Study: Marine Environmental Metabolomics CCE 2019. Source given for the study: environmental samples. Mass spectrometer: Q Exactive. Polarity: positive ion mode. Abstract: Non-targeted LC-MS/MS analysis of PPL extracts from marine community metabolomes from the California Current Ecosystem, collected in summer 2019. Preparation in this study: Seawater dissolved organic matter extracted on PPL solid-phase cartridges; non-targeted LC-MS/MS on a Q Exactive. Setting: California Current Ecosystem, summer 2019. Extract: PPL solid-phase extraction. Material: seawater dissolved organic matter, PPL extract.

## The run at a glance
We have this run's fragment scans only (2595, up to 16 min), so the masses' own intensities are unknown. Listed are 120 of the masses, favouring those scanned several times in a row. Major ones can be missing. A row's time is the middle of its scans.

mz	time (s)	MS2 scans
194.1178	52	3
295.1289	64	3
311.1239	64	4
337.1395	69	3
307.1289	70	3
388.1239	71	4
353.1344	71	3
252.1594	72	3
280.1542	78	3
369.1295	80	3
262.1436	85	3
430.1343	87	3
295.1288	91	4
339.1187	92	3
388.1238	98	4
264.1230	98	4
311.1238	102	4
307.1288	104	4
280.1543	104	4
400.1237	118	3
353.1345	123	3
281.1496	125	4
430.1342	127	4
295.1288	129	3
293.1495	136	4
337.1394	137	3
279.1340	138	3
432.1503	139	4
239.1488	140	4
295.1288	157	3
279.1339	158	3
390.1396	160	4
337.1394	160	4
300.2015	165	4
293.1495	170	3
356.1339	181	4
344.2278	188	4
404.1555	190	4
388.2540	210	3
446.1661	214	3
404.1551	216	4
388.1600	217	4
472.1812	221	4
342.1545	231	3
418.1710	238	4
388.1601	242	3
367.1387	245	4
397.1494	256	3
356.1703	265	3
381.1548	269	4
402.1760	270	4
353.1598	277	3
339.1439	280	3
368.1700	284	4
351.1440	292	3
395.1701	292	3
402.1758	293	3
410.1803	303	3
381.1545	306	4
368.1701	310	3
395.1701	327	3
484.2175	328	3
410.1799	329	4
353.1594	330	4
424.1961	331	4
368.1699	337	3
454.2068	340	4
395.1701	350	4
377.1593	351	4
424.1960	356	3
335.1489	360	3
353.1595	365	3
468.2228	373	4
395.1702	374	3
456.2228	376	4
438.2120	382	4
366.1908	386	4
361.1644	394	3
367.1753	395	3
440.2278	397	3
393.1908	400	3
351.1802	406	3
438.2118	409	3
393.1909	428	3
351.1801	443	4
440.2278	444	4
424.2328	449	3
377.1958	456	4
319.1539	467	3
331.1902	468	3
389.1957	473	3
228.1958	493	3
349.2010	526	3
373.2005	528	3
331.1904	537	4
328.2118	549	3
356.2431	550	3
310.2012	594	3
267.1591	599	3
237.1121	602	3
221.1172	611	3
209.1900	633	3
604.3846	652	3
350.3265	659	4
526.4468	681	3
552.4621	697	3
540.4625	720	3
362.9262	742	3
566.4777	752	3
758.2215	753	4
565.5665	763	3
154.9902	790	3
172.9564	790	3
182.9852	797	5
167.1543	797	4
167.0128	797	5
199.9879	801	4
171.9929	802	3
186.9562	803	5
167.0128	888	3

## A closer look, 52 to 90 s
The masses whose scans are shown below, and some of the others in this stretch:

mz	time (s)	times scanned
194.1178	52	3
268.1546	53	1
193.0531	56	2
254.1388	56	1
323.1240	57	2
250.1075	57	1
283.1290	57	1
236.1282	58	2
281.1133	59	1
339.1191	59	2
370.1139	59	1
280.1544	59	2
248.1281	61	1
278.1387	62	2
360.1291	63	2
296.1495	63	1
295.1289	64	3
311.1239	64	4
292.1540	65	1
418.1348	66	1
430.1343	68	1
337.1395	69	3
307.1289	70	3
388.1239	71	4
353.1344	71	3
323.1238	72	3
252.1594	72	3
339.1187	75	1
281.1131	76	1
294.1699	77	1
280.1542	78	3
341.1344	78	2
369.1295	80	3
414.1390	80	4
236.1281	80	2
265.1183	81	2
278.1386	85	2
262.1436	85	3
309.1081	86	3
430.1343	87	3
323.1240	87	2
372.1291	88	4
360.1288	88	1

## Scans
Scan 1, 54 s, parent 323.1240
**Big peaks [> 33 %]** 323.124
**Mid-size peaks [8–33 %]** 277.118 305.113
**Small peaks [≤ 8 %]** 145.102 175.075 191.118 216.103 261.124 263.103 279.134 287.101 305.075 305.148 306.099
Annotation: Composition C15H19N2O6+; not identified further. Estimated probability 0.99.
Fragment ions:
  191.118 C11H15N2O+
  216.103 C13H14NO2+
  261.124 C14H17N2O3+ (loss of CH2O3)
  263.103 C13H15N2O4+ (loss of C2H4O2)
  277.118 C14H17N2O4+ (loss of CH2O2)
  279.134 C14H19N2O4+ (loss of CO2)
  323.124 C15H19N2O6+ (precursor)

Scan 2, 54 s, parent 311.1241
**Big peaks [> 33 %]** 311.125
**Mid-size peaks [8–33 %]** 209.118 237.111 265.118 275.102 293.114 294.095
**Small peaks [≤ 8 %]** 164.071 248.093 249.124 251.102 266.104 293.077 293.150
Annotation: Likely formula C14H18N2O6 ([M+H]+, ion C14H19N2O6+). Estimated probability 0.82.
Fragment ions:
  164.071 C9H10NO2+
  209.118 C12H17O3+
  248.093 C13H14NO4+ (loss of CH5NO2)
  249.124 C13H17N2O3+ (loss of CH2O3)
  265.118 C13H17N2O4+ (loss of CH2O2)
  293.114 C14H17N2O5+ (loss of H2O)
  311.125 C14H19N2O6+ (precursor)

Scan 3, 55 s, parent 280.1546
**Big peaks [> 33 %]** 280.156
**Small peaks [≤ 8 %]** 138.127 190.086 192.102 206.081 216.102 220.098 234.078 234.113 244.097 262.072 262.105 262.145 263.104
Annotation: Ion formula probably C15H22NO4+. Estimated probability 0.88.
Fragment ions:
  138.127 C9H16N+
  190.086 C11H12NO2+ (loss of C4H10O2)
  192.102 C11H14NO2+ (loss of C4H8O2)
  206.081 C11H12NO3+ (loss of C4H10O)
  216.102 C13H14NO2+
  220.098 C12H14NO3+ (loss of C3H8O)
  234.113 C13H16NO3+ (loss of C2H6O)
  262.145 C15H20NO3+ (loss of H2O)
  280.156 C15H22NO4+ (precursor)

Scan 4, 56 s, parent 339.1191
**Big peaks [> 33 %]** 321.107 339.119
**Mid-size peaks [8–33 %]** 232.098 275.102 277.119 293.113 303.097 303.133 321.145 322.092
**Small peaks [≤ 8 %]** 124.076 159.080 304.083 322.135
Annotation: Likely formula C15H18N2O7 ([M+H]+, ion C15H19N2O7+). Estimated probability 0.84.
Fragment ions:
  124.076 C7H10NO+
  159.080 C11H11O+
  232.098 C13H14NO3+
  277.119 C14H17N2O4+ (loss of CH2O3)
  304.083 C15H14NO6+ (loss of H2O + NH3)
  322.092 C15H16NO7+ (loss of NH3)
  339.119 C15H19N2O7+ (precursor)

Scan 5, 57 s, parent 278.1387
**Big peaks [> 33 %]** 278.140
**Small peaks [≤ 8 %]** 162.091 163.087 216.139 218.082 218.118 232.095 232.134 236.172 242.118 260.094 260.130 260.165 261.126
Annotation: Likely formula C15H19NO4 ([M+H]+, ion C15H20NO4+). Estimated probability 0.79.
Fragment ions:
  162.091 C10H12NO+
  216.139 C14H18NO+ (loss of CH2O3)
  218.082 C12H12NO3+ (loss of C3H8O)
  218.118 C13H16NO2+ (loss of C2H4O2)
  232.134 C14H18NO2+ (loss of CH2O2)
  242.118 C15H16NO2+ (loss of 2 H2O)
  278.140 C15H20NO4+ (precursor)

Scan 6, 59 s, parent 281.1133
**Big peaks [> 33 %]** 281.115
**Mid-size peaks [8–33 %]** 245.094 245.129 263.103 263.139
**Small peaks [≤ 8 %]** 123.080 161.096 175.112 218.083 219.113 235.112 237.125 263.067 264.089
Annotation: Composition C13H17N2O5+; not identified further. This scan alone may not settle the call. Estimated probability 0.97.
Fragment ions:
  123.080 C8H11O+
  161.096 C11H13O+
  175.112 C12H15O+
  218.083 C12H12NO3+ (loss of CH5NO2)
  219.113 C12H15N2O2+ (loss of CH2O3)
  237.125 C12H17N2O3+ (loss of CO2)
  245.094 C13H13N2O3+ (loss of 2 H2O)
  263.103 C13H15N2O4+ (loss of H2O)
  281.115 C13H17N2O5+ (precursor)

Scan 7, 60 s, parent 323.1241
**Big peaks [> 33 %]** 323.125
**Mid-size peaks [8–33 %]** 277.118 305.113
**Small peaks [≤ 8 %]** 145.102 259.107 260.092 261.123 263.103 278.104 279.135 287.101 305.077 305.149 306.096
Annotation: Composition C15H19N2O6+; not identified further.

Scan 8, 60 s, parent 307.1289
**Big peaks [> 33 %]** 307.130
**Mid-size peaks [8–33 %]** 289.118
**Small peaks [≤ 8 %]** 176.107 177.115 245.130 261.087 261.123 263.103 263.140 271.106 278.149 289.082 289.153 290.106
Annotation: Likely formula C15H18N2O5 ([M+H]+, ion C15H19N2O5+). Estimated probability 0.74.
Fragment ions:
  176.107 C11H14NO+
  177.115 C11H15NO+•
  245.130 C14H17N2O2+ (loss of CH2O3)
  261.087 C13H13N2O4+ (loss of C2H6O)
  263.103 C13H15N2O4+ (loss of C2H4O)
  263.140 C14H19N2O3+ (loss of CO2)
  289.118 C15H17N2O4+ (loss of H2O)
  307.130 C15H19N2O5+ (precursor)

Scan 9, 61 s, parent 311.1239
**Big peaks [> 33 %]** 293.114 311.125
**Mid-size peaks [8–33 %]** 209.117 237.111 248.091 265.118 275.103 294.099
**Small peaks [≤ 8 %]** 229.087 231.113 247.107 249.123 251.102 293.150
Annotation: Likely formula C14H18N2O6 ([M+H]+, ion C14H19N2O6+). Estimated probability 0.85.
Fragment ions:
  209.117 C12H17O3+
  231.113 C13H15N2O2+ (loss of CH4O4)
  249.123 C13H17N2O3+ (loss of CH2O3)
  275.103 C14H15N2O4+ (loss of 2 H2O)
  293.114 C14H17N2O5+ (loss of H2O)
  311.125 C14H19N2O6+ (precursor)

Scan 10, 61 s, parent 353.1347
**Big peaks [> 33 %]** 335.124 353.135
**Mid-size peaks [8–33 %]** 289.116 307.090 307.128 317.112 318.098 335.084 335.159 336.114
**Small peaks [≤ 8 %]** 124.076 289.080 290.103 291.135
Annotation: Ion formula probably C16H21N2O7+. Estimated probability 0.75.
Fragment ions:
  124.076 C7H10NO+
  289.116 C12H19NO7+•
  290.103 C15H16NO5+ (loss of CH5NO2)
  291.135 C15H19N2O4+ (loss of CH2O3)
  318.098 C16H16NO6+ (loss of H2O + NH3)
  335.124 C16H19N2O6+ (loss of H2O)
  353.135 C16H21N2O7+ (precursor)

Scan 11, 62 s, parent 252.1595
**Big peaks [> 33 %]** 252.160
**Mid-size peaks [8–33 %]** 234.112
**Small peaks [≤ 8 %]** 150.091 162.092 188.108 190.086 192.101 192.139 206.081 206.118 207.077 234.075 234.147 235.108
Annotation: Ion formula probably C14H22NO3+.

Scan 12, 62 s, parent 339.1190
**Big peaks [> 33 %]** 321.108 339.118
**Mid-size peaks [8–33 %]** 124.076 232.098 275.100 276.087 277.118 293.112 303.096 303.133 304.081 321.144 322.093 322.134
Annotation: Likely formula C15H18N2O7 ([M+H]+, ion C15H19N2O7+).

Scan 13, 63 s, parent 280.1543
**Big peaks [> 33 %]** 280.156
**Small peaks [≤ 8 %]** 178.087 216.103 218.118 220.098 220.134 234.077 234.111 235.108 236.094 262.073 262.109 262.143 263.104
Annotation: Composition C15H22NO4+; not identified further.

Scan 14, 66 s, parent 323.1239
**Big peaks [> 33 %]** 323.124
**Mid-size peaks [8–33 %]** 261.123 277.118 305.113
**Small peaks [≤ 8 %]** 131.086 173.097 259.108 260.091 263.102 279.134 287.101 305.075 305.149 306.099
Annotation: Composition C15H19N2O6+; not identified further.

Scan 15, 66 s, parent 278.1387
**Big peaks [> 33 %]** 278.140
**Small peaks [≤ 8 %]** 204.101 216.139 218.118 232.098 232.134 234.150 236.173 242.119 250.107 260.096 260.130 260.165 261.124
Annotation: Likely formula C15H19NO4 ([M+H]+, ion C15H20NO4+). Estimated probability 0.73.
Fragment ions:
  216.139 C14H18NO+ (loss of CH2O3)
  218.118 C13H16NO2+ (loss of C2H4O2)
  232.098 C13H14NO3+ (loss of C2H6O)
  232.134 C14H18NO2+ (loss of CH2O2)
  234.150 C14H20NO2+ (loss of CO2)
  242.119 C15H16NO2+ (loss of 2 H2O)
  278.140 C15H20NO4+ (precursor)

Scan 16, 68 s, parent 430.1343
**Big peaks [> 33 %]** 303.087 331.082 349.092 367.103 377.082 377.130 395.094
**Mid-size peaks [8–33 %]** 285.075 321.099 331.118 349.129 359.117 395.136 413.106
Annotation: Likely formula C18H20O11 ([M+NH4]+, ion C18H24NO11+). Estimated probability 0.93.
Fragment ions:
  303.087 C16H15O6+
  331.082 C17H15O7+
  349.092 C17H17O8+
  367.103 C17H19O9+ (loss of CH5NO2)

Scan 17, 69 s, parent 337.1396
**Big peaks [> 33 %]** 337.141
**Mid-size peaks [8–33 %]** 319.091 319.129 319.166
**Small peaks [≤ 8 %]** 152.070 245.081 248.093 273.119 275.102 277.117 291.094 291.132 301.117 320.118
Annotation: Ion formula probably C16H21N2O6+. Estimated probability 0.73.
Fragment ions:
  152.070 C8H10NO2+
  245.081 C14H13O4+ (loss of C2H8N2O2)
  248.093 C13H14NO4+ (loss of C3H7NO2)
  275.102 C14H15N2O4+ (loss of C2H6O2)
  337.141 C16H21N2O6+ (precursor)

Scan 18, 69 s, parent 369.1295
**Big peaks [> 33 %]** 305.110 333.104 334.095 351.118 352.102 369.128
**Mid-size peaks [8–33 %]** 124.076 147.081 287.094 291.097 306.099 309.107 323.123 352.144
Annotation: By mass alone: 124.076 C7H10NO+.

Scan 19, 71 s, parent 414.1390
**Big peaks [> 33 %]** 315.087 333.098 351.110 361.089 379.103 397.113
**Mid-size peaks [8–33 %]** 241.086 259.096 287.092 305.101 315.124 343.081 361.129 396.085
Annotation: Likely formula C18H20O10 ([M+NH4]+, ion C18H24NO10+). Estimated probability 0.85.
Fragment ions:
  241.086 C15H13O3+
  287.092 C16H15O5+
  315.087 C17H15O6+
  333.098 C17H17O7+
  343.081 C18H15O7+
  379.103 C18H19O9+ (loss of H2O + NH3)
  397.113 C18H21O10+ (loss of NH3)

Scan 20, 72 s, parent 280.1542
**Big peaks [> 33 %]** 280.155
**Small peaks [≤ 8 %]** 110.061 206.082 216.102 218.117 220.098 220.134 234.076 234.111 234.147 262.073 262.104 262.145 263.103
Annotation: Composition C15H22NO4+; not identified further. Estimated probability 0.95.
Fragment ions:
  110.061 C6H8NO+
  206.082 C11H12NO3+ (loss of C4H10O)
  216.102 C13H14NO2+
  218.117 C13H16NO2+ (loss of C2H6O2)
  220.098 C12H14NO3+ (loss of C3H8O)
  220.134 C13H18NO2+ (loss of C2H4O2)
  262.145 C15H20NO3+ (loss of H2O)
  280.155 C15H22NO4+ (precursor)

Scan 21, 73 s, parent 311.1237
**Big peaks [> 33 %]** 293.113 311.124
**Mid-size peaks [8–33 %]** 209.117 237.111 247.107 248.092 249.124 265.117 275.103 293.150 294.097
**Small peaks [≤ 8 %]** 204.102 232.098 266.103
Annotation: Likely formula C14H18N2O6 ([M+H]+, ion C14H19N2O6+). Estimated probability 0.84.
Fragment ions:
  204.102 C12H14NO2+
  209.117 C12H17O3+
  232.098 C13H14NO3+ (loss of CH5NO3)
  248.092 C13H14NO4+ (loss of CH5NO2)
  249.124 C13H17N2O3+ (loss of CH2O3)
  266.103 C13H16NO5+ (loss of CH3NO)
  275.103 C14H15N2O4+ (loss of 2 H2O)
  294.097 C14H16NO6+ (loss of NH3)
  311.124 C14H19N2O6+ (precursor)

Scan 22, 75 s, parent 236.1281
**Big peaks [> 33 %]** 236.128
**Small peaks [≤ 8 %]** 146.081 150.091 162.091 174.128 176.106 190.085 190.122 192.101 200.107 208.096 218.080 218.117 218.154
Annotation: Composition C13H18NO3+; not identified further. This scan alone may not settle the call.

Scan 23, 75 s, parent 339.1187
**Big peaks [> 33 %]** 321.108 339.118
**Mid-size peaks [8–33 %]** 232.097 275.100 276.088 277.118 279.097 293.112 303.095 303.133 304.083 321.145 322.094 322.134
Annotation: Ion formula probably C15H19N2O7+.

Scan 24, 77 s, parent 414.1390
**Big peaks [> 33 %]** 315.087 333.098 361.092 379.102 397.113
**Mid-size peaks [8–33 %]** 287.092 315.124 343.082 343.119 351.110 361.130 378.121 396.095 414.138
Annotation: Likely formula C18H20O10 ([M+NH4]+, ion C18H24NO10+). Estimated probability 0.86.
Fragment ions:
  287.092 C16H15O5+
  315.087 C17H15O6+
  333.098 C17H17O7+
  343.082 C18H15O7+
  361.092 C18H17O8+ (loss of 2 H2O + NH3)
  414.138 C18H24NO10+ (precursor)

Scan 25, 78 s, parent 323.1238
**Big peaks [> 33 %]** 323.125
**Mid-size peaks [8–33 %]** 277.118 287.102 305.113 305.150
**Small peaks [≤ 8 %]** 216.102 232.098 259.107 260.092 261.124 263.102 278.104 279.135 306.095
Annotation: Composition C15H19N2O6+; not identified further.

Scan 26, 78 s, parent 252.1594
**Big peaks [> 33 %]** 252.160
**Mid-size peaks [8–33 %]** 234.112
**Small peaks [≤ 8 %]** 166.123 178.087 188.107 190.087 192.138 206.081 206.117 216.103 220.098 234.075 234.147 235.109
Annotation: Ion formula probably C14H22NO3+.

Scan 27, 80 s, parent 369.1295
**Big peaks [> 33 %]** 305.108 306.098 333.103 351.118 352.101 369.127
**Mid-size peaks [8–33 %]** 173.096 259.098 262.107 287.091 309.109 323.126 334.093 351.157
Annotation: Precursor loses H2O + NH3 to 334.093, CH2O2 to 323.126, C2H4O2 to 309.109.

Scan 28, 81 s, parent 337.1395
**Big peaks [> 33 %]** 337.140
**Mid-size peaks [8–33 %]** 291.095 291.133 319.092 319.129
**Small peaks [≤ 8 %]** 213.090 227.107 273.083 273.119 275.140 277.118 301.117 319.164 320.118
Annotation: Ion formula probably C16H21N2O6+. Estimated probability 0.85.
Fragment ions:
  227.107 C15H15O2+
  275.140 C15H19N2O3+ (loss of CH2O3)
  319.129 C16H19N2O5+ (loss of H2O)
  337.140 C16H21N2O6+ (precursor)

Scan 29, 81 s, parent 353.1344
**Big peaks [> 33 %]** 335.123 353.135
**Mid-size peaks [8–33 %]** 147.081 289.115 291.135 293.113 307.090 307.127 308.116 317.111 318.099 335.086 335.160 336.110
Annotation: Ion formula probably C16H21N2O7+.

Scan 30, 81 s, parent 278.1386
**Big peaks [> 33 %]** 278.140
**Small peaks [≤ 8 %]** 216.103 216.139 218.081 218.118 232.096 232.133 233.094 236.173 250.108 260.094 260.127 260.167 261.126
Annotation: Composition C15H20NO4+; not identified further.

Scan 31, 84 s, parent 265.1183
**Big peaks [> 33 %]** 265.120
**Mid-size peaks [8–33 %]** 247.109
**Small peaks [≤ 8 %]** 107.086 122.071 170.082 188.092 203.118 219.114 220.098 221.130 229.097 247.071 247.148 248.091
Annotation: Composition C13H17N2O4+; not identified further. Estimated probability 1.00.
Fragment ions:
  107.086 C8H11+
  170.082 C8H12NO3+ (loss of C5H5NO)
  188.092 C8H14NO4+ (loss of C5H3N)
  203.118 C12H15N2O+ (loss of CH2O3)
  219.114 C12H15N2O2+ (loss of CH2O2)
  220.098 C12H14NO3+ (loss of CH3NO)
  221.130 C12H17N2O2+ (loss of CO2)
  229.097 C13H13N2O2+ (loss of 2 H2O)
  247.109 C13H15N2O3+ (loss of H2O)
  265.120 C13H17N2O4+ (precursor)

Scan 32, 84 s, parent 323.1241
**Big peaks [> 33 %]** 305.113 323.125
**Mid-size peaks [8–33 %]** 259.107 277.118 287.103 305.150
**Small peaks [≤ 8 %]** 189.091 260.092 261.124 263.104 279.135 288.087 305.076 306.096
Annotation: Composition C15H19N2O6+; not identified further. Estimated probability 0.99.
Fragment ions:
  189.091 C12H13O2+
  259.107 C11H17NO6+•
  260.092 C14H14NO4+ (loss of CH5NO2)
  261.124 C14H17N2O3+ (loss of CH2O3)
  263.104 C13H15N2O4+ (loss of C2H4O2)
  277.118 C14H17N2O4+ (loss of CH2O2)
  279.135 C14H19N2O4+ (loss of CO2)
  287.103 C15H15N2O4+ (loss of 2 H2O)
  288.087 C15H14NO5+ (loss of H2O + NH3)
  305.113 C15H17N2O5+ (loss of H2O)
  323.125 C15H19N2O6+ (precursor)

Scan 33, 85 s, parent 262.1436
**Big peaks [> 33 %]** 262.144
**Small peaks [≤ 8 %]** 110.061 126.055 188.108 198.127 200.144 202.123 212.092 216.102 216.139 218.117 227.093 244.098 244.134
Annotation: Composition C15H20NO3+; not identified further. Estimated probability 0.99.
Fragment ions:
  110.061 C6H8NO+
  126.055 C6H8NO2+
  188.108 C12H14NO+ (loss of C3H6O2)
  198.127 C14H16N+ (loss of CH2O2 + H2O)
  200.144 C14H18N+ (loss of CH2O3)
  202.123 C13H16NO+ (loss of C2H4O2)
  216.102 C13H14NO2+ (loss of C2H6O)
  216.139 C14H18NO+ (loss of CH2O2)
  244.134 C15H18NO2+ (loss of H2O)
  262.144 C15H20NO3+ (precursor)

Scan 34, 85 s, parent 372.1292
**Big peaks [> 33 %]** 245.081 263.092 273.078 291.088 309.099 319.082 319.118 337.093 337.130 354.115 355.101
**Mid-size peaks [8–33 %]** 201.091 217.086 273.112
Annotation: Composition C16H22NO9+; not identified further. Estimated probability 1.00.
Fragment ions:
  201.091 C13H13O2+
  217.086 C13H13O3+
  245.081 C14H13O4+
  263.092 C14H15O5+
  291.088 C15H15O6+
  309.099 C15H17O7+ (loss of CH5NO2)
  319.082 C16H15O7+ (loss of 2 H2O + NH3)
  337.093 C16H17O8+ (loss of H2O + NH3)

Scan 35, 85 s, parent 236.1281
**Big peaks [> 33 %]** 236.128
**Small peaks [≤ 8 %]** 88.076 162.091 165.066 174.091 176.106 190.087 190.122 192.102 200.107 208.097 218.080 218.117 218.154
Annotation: Composition C13H18NO3+; not identified further. Estimated probability 1.00.
Structure candidates for C13H17NO3 [M+H]+, most likely first:
  Virosine B, O=C1C=C2CC3C(O)CC2(O1)C1CCCCN31 (16%)
  O=C1C=C2CC(O)C3CC2(O1)C1CCCCN31 (4%)
  O=C1C=C2C(O)CC3CC2(O1)C1CCCCN31 (3%)
  other (77%)
Fragment ions:
  88.076 C4H10NO+
  162.091 C10H12NO+ (loss of C3H6O2)
  174.091 C11H12NO+ (loss of C2H6O2)
  190.087 C11H12NO2+ (loss of C2H6O)
  190.122 C12H16NO+ (loss of CH2O2)
  192.102 C11H14NO2+ (loss of C2H4O)
  200.107 C13H14NO+ (loss of 2 H2O)
  208.097 C11H14NO3+ (loss of C2H4)
  218.117 C13H16NO2+ (loss of H2O)
  236.128 C13H18NO3+ (precursor)

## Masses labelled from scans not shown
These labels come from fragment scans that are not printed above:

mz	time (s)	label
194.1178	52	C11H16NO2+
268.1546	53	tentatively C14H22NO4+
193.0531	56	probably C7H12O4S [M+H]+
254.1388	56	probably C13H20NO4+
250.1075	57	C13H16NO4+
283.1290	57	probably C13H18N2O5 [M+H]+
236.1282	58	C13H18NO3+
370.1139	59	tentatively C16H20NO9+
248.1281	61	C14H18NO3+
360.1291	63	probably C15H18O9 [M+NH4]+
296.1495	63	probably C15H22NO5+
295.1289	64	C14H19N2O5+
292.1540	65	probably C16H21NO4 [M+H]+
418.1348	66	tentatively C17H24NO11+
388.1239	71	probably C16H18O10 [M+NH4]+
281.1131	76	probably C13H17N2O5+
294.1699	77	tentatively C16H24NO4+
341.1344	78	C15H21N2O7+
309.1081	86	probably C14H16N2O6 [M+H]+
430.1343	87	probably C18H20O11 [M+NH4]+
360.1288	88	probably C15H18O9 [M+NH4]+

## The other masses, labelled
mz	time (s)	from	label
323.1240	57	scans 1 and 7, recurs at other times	C15H19N2O6+ (perhaps background, or a peak's tail)
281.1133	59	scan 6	probably C13H17N2O5+
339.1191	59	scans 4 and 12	probably C15H18N2O7 [M+H]+
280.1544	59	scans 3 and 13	tentatively C15H22NO4+
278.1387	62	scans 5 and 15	probably C15H19NO4 [M+H]+
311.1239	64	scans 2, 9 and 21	probably C14H18N2O6 [M+H]+
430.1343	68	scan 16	probably C18H20O11 [M+NH4]+
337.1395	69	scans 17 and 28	tentatively C16H21N2O6+
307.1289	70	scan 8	probably C15H18N2O5 [M+H]+
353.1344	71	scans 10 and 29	tentatively C16H21N2O7+
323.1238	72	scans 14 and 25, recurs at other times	probably C15H19N2O6+ (perhaps background, or a peak's tail)
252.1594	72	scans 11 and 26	tentatively C14H22NO3+
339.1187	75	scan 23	tentatively C15H19N2O7+
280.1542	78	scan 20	C15H22NO4+
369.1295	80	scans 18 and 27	not assigned
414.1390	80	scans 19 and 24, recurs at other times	probably C18H20O10 [M+NH4]+ (perhaps background, or a peak's tail)
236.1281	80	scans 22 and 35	probably C13H18NO3+
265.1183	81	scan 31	C13H17N2O4+
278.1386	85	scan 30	probably C15H20NO4+
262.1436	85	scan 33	C15H20NO3+
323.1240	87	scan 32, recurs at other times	C15H19N2O6+ (perhaps background, or a peak's tail)
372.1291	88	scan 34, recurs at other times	C16H22NO9+ (perhaps background, or a peak's tail)